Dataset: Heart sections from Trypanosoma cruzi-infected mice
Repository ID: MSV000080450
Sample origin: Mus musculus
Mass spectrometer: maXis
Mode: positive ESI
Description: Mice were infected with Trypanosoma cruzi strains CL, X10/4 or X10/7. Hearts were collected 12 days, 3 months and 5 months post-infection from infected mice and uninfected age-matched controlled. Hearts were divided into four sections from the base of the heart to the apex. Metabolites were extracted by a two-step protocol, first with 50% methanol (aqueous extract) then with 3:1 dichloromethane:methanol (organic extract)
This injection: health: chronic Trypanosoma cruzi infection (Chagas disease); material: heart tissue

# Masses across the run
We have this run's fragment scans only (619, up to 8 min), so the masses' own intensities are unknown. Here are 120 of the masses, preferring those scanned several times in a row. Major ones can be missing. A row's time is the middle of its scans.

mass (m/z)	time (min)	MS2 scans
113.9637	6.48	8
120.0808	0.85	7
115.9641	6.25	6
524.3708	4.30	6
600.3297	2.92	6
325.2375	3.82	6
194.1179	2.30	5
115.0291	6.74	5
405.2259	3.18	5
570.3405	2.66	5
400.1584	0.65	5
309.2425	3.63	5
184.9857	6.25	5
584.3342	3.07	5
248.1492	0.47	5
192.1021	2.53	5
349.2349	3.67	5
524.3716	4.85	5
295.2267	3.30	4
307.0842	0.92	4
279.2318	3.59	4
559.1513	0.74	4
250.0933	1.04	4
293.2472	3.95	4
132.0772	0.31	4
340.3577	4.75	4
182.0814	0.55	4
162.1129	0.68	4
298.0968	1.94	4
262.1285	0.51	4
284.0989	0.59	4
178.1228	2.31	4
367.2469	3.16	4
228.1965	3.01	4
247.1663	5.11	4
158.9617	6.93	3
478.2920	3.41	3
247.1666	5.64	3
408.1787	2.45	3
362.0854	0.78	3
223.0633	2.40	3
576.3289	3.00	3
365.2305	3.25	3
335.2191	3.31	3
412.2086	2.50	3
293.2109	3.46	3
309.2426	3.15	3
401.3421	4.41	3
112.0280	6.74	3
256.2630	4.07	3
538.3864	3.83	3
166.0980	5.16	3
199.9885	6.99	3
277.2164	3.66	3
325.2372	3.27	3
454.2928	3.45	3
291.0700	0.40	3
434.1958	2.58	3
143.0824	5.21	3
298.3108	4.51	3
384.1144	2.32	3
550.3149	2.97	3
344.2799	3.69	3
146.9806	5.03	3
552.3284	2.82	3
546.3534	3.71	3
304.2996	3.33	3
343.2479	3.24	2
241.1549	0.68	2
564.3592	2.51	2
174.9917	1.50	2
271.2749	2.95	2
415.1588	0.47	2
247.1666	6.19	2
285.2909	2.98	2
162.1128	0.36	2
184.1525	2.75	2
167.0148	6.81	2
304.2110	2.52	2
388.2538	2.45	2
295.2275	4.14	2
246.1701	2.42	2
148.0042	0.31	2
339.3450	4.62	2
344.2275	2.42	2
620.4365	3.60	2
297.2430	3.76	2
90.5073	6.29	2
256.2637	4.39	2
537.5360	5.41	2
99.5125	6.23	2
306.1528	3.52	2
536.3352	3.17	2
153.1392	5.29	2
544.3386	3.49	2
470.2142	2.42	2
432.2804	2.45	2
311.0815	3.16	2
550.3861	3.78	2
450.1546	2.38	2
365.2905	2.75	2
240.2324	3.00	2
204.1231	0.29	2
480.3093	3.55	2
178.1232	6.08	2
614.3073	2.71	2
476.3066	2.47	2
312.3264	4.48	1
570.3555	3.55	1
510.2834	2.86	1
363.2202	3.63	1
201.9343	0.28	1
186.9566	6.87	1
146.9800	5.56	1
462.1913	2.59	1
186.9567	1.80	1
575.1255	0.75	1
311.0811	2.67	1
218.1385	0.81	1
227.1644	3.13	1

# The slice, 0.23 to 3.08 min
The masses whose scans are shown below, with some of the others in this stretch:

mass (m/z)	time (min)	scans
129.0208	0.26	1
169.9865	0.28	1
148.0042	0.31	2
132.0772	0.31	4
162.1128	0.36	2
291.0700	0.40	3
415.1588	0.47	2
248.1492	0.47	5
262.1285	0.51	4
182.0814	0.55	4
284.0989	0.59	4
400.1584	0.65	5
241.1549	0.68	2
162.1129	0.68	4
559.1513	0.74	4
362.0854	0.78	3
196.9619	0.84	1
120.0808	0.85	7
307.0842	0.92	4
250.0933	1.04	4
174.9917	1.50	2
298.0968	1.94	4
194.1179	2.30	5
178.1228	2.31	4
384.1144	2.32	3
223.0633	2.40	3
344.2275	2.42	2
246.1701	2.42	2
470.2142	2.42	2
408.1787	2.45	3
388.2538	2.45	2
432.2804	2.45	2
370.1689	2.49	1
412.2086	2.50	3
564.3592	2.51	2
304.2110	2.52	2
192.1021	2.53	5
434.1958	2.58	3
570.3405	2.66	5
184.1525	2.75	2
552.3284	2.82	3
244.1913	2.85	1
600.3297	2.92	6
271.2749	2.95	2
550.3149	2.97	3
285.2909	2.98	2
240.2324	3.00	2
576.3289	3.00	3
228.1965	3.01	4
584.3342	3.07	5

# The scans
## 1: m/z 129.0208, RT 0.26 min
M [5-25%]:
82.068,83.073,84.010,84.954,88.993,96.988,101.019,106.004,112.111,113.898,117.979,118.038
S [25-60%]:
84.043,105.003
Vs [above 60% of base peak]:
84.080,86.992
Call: Unassigned.

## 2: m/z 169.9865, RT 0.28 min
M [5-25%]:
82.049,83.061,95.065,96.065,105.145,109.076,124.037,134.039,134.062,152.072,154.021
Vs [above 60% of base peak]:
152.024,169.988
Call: Best ion formula, uncertain: C4H5NNaO3S+. Another ion of the same compound would help confirm this. Some main peaks are unassigned, so the spectrum may be mixed.

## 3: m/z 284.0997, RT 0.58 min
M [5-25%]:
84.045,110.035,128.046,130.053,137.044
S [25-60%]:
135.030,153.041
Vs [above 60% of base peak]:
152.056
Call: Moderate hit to Guanosine, Nc1nc2c(ncn2C2OC(CO)C(O)C2O)c(=O)[nH]1; C10H13N5O5 as [M+H]+. The formula is firmer than the structure. Compound class: Nucleosides, nucleotides, and analogues > Purine nucleosides.
Annotated peaks:
- 110.035: C4H4N3O+
- 128.046: C4H6N3O2+
- 135.030: C5H3N4O+
- 152.056: C5H6N5O+
- 153.041: C5H5N4O2+

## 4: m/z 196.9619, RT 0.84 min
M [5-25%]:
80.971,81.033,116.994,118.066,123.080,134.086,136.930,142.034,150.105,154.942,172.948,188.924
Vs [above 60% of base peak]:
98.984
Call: Reads as inorganic or metal-containing ion. A better scan would help confirm this.

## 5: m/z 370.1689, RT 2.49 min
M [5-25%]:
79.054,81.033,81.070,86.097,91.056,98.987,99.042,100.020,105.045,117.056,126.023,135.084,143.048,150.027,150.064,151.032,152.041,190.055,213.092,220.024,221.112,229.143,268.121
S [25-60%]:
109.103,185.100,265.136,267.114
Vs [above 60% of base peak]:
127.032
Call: Fragments with one fitting formula: 86.097 C5H12N+, 81.070 C6H9+.

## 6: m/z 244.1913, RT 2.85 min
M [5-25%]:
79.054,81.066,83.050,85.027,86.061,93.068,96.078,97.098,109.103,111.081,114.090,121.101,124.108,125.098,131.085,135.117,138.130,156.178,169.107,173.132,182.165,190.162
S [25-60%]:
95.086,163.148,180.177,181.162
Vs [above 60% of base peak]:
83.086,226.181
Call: C13H26NO3+; most likely C13H25NO3 as [M+H]+. No structure assigned. Class: Fatty Acyls.
Annotated peaks:
- 79.054: C6H7+
- 83.050: C5H7O+
- 83.086: C6H11+
- 85.027: C4H5O2+
- 86.061: C4H8NO+
- 95.086: C7H11+
- 111.081: C7H11O+
- 114.090: C6H12NO+
- 121.101: C9H13+
- 131.085: C10H11+
- 135.117: C10H15+
- 163.148: C12H19+
- 173.132: C13H17+
- 226.181: C13H24NO2+ loss of H2O
Structure candidates for C13H25NO3 [M+H]+, most likely first:
- 13-amino-13-oxotridecanoic acid, NC(=O)CCCCCCCCCCCC(=O)O (in silico) 0.20
- none of these 0.80

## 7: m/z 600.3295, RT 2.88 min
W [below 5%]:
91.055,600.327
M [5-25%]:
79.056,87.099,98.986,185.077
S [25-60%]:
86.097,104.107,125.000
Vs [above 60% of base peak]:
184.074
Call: C30H51NO9P+; most likely C30H50NO9P as [M+H]+. No structure assigned. Class: Glycerophospholipids.
Annotated peaks:
- 79.056: C6H7+
- 86.097: C5H12N+
- 91.055: C7H7+
- 104.107: C5H14NO+
- 125.000: C2H6O4P+
- 600.327: precursor

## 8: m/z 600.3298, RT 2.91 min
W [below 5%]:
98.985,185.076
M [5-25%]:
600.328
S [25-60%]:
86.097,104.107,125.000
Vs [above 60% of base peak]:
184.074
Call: C30H51NO9P+; most likely C30H50NO9P as [M+H]+. No structure assigned.
Annotated peaks:
- 86.097: C5H12N+
- 98.985: H4O4P+
- 104.107: C5H14NO+
- 125.000: C2H6O4P+
- 184.074: C5H15NO4P+
- 600.328: precursor

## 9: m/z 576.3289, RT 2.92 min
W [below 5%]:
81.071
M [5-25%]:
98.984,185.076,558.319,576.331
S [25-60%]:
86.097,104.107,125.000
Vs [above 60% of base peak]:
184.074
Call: C28H51NO9P+; most likely C28H50NO9P as [M+H]+. No structure assigned.
Annotated peaks:
- 86.097: C5H12N+
- 98.984: H4O4P+
- 104.107: C5H14NO+
- 125.000: C2H6O4P+
- 184.074: C5H15NO4P+
- 558.319: C28H49NO8P+ loss of H2O
- 576.331: precursor

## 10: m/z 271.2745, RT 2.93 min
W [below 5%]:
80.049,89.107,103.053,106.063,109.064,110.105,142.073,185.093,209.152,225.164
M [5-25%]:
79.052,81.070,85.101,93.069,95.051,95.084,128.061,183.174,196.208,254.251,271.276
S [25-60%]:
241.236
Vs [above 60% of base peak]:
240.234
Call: C16H35N2O+; most likely C16H34N2O as [M+H]+. No structure assigned.
Annotated peaks:
- 80.049: C5H6N+
- 81.070: C6H9+
- 85.101: C6H13+
- 89.107: C4H13N2+
- 93.069: C7H9+
- 95.084: C7H11+
- 109.064: C7H9O+
- 183.174: C12H23O+ loss of C4H12N2
- 196.208: C13H26N+ loss of C3H9NO
- 240.234: C15H30NO+ loss of CH5N
- 271.276: precursor

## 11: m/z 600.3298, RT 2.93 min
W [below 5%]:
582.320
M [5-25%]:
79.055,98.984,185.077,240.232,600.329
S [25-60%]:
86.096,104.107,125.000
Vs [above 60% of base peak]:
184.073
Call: C30H51NO9P+; most likely C30H50NO9P as [M+H]+. No structure assigned. Class: Glycerophospholipids.
Annotated peaks:
- 79.055: C6H7+
- 86.096: C5H12N+
- 98.984: H4O4P+
- 104.107: C5H14NO+
- 125.000: C2H6O4P+
- 184.073: C5H15NO4P+
- 240.232: C15H30NO+
- 582.320: C30H49NO8P+ loss of H2O
- 600.329: precursor

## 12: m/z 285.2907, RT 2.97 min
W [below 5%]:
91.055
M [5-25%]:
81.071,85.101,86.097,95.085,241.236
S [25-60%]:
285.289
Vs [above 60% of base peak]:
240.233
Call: C17H37N2O+; most likely C17H36N2O as [M+H]+. No structure assigned.
Annotated peaks:
- 81.071: C6H9+
- 85.101: C6H13+
- 86.097: C5H12N+
- 91.055: C7H7+
- 95.085: C7H11+
- 240.233: C15H30NO+ loss of C2H7N
- 285.289: precursor
Structure candidates for C17H36N2O [M+H]+, most likely first:
- N-[3-(Dimethylamino)propyl]dodecanamide, CCCCCCCCCCCC(=O)NCCCN(C)C 0.35
- N-[2-(dimethylamino)ethyl]tridecanamide, CCCCCCCCCCCCC(=O)NCCN(C)C 0.06
- none of these 0.59

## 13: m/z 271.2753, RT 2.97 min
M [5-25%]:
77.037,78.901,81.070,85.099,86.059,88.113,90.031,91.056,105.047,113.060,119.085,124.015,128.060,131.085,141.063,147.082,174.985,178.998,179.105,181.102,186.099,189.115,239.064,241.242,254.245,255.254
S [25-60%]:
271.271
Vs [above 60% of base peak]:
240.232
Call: Ion formula C16H35N2O+; adduct and structure open. A better scan would help confirm this.

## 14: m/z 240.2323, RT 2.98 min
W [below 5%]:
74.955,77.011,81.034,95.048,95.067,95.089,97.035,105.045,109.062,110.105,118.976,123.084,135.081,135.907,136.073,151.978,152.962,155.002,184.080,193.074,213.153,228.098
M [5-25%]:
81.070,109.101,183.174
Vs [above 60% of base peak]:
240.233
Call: Best ion formula, uncertain: C15H30NO+.

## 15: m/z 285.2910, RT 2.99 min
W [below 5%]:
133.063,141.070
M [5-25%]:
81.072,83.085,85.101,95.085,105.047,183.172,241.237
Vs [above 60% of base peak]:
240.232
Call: C17H37N2O+; most likely C17H36N2O as [M+H]+. No structure assigned.
Annotated peaks:
- 83.085: C6H11+
- 85.101: C6H13+
- 95.085: C7H11+
- 240.232: C15H30NO+ loss of C2H7N
Structure candidates for C17H36N2O [M+H]+, most likely first:
- N-[3-(Dimethylamino)propyl]dodecanamide, CCCCCCCCCCCC(=O)NCCCN(C)C 0.15
- none of these 0.85

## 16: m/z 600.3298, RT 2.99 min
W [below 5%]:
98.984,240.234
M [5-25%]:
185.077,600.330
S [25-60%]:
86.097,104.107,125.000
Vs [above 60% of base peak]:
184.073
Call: C30H51NO9P+; most likely C30H50NO9P as [M+H]+. No structure assigned. Class: Glycerophospholipids.
Annotated peaks:
- 86.097: C5H12N+
- 98.984: H4O4P+
- 104.107: C5H14NO+
- 125.000: C2H6O4P+
- 184.073: C5H15NO4P+
- 240.234: C15H30NO+
- 600.330: precursor

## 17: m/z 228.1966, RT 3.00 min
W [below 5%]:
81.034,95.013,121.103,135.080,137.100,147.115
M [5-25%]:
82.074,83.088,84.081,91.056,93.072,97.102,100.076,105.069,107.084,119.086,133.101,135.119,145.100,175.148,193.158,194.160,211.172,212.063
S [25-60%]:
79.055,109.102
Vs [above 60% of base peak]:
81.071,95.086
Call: Ion formula C13H26NO2+; adduct and structure open.
Annotated peaks:
- 79.055: C6H7+
- 81.034: C5H5O+
- 84.081: C5H10N+
- 95.086: C7H11+
- 97.102: C7H13+
- 100.076: C5H10NO+
- 105.069: C8H9+
- 109.102: C8H13+
- 119.086: C9H11+
- 133.101: C10H13+
- 175.148: C13H19+ loss of 2 H2O + NH3
- 193.158: C13H21O+ loss of H2O + NH3

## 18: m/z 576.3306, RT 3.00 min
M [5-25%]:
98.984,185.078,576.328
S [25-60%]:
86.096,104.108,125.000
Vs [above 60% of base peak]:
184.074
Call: C28H51NO9P+; most likely C28H50NO9P as [M+H]+. No structure assigned. Class: Glycerophospholipids.
Annotated peaks:
- 86.096: C5H12N+
- 98.984: H4O4P+
- 104.108: C5H14NO+
- 125.000: C2H6O4P+
- 184.074: C5H15NO4P+
- 576.328: precursor

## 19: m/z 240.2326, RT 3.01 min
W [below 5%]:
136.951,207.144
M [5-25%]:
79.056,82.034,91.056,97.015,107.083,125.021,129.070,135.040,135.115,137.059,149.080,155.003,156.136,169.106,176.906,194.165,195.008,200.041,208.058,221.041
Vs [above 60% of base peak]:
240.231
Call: Best ion formula, uncertain: C15H30NO+. A better scan would help confirm this.

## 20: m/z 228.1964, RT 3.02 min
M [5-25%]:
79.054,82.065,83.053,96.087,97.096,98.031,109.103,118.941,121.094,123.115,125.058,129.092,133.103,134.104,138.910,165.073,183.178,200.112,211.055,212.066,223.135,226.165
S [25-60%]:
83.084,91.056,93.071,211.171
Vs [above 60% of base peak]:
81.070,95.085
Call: C13H26NO2+; most likely C13H25NO2 as [M+H]+. No structure assigned.
Annotated peaks:
- 79.054: C6H7+
- 81.070: C6H9+
- 82.065: C5H8N+
- 83.084: C6H11+
- 93.071: C7H9+
- 95.085: C7H11+
- 129.092: C7H13O2+ loss of C6H13N
- 211.171: C13H23O2+ loss of NH3

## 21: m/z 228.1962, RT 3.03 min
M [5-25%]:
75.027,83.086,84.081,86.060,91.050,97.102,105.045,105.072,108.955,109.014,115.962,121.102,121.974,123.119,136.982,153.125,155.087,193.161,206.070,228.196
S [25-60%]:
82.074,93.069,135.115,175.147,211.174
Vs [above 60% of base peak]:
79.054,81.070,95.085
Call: C13H26NO2+; most likely C13H25NO2 as [M+H]+. No structure assigned.
Annotated peaks:
- 79.054: C6H7+
- 81.070: C6H9+
- 83.086: C6H11+
- 84.081: C5H10N+
- 86.060: C4H8NO+
- 93.069: C7H9+
- 95.085: C7H11+
- 97.102: C7H13+
- 121.102: C9H13+
- 175.147: C13H19+ loss of 2 H2O + NH3
- 228.196: precursor

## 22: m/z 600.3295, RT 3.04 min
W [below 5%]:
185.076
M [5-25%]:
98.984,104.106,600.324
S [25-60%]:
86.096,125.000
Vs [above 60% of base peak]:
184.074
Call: C30H51NO9P+; most likely C30H50NO9P as [M+H]+. No structure assigned.
Annotated peaks:
- 86.096: C5H12N+
- 98.984: H4O4P+
- 104.106: C5H14NO+
- 125.000: C2H6O4P+
- 184.074: C5H15NO4P+
- 600.324: precursor

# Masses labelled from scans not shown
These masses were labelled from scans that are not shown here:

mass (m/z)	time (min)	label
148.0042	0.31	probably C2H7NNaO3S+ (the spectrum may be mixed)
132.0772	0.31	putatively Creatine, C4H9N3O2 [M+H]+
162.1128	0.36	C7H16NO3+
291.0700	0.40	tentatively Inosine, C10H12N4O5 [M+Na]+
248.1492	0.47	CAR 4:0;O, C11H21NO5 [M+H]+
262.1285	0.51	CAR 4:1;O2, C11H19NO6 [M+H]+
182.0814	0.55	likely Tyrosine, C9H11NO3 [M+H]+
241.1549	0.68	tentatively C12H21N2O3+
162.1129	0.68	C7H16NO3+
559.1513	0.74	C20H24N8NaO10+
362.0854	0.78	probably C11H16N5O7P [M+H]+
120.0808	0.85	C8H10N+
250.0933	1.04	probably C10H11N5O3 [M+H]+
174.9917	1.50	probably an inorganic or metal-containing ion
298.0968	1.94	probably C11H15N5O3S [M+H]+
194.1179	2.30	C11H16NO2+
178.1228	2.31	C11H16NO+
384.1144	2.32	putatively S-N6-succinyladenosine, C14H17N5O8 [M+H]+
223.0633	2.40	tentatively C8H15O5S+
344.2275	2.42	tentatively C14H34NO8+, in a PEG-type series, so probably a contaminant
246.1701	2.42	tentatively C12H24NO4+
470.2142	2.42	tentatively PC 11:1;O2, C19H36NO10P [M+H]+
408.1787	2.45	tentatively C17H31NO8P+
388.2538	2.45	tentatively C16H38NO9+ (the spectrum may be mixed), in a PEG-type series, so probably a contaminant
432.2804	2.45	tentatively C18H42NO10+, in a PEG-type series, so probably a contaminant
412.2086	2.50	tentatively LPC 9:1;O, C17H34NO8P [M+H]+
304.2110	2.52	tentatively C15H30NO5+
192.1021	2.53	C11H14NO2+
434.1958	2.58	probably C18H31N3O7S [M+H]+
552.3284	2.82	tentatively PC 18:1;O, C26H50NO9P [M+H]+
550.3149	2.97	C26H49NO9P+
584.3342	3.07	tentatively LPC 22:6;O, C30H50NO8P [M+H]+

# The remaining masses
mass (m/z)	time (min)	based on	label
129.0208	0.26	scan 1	unknown
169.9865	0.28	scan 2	tentatively C4H5NNaO3S+ (the spectrum may be mixed)
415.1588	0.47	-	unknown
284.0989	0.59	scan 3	tentatively Guanosine or an isomer, C10H13N5O5 [M+H]+
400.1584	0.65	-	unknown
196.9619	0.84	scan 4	probably an inorganic or metal-containing ion
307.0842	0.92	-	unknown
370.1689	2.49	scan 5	unknown
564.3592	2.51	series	probably a PEG-type polymer or detergent, in a series with steps of C2H4O
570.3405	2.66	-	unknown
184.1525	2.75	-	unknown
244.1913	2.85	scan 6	probably C13H25NO3 [M+H]+
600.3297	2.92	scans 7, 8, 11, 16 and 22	probably C30H50NO9P [M+H]+
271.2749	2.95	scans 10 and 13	probably C16H34N2O [M+H]+
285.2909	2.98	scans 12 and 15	probably C17H36N2O [M+H]+
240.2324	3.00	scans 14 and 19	tentatively C15H30NO+
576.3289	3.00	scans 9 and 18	probably C28H50NO9P [M+H]+
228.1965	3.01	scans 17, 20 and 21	probably C13H25NO2 [M+H]+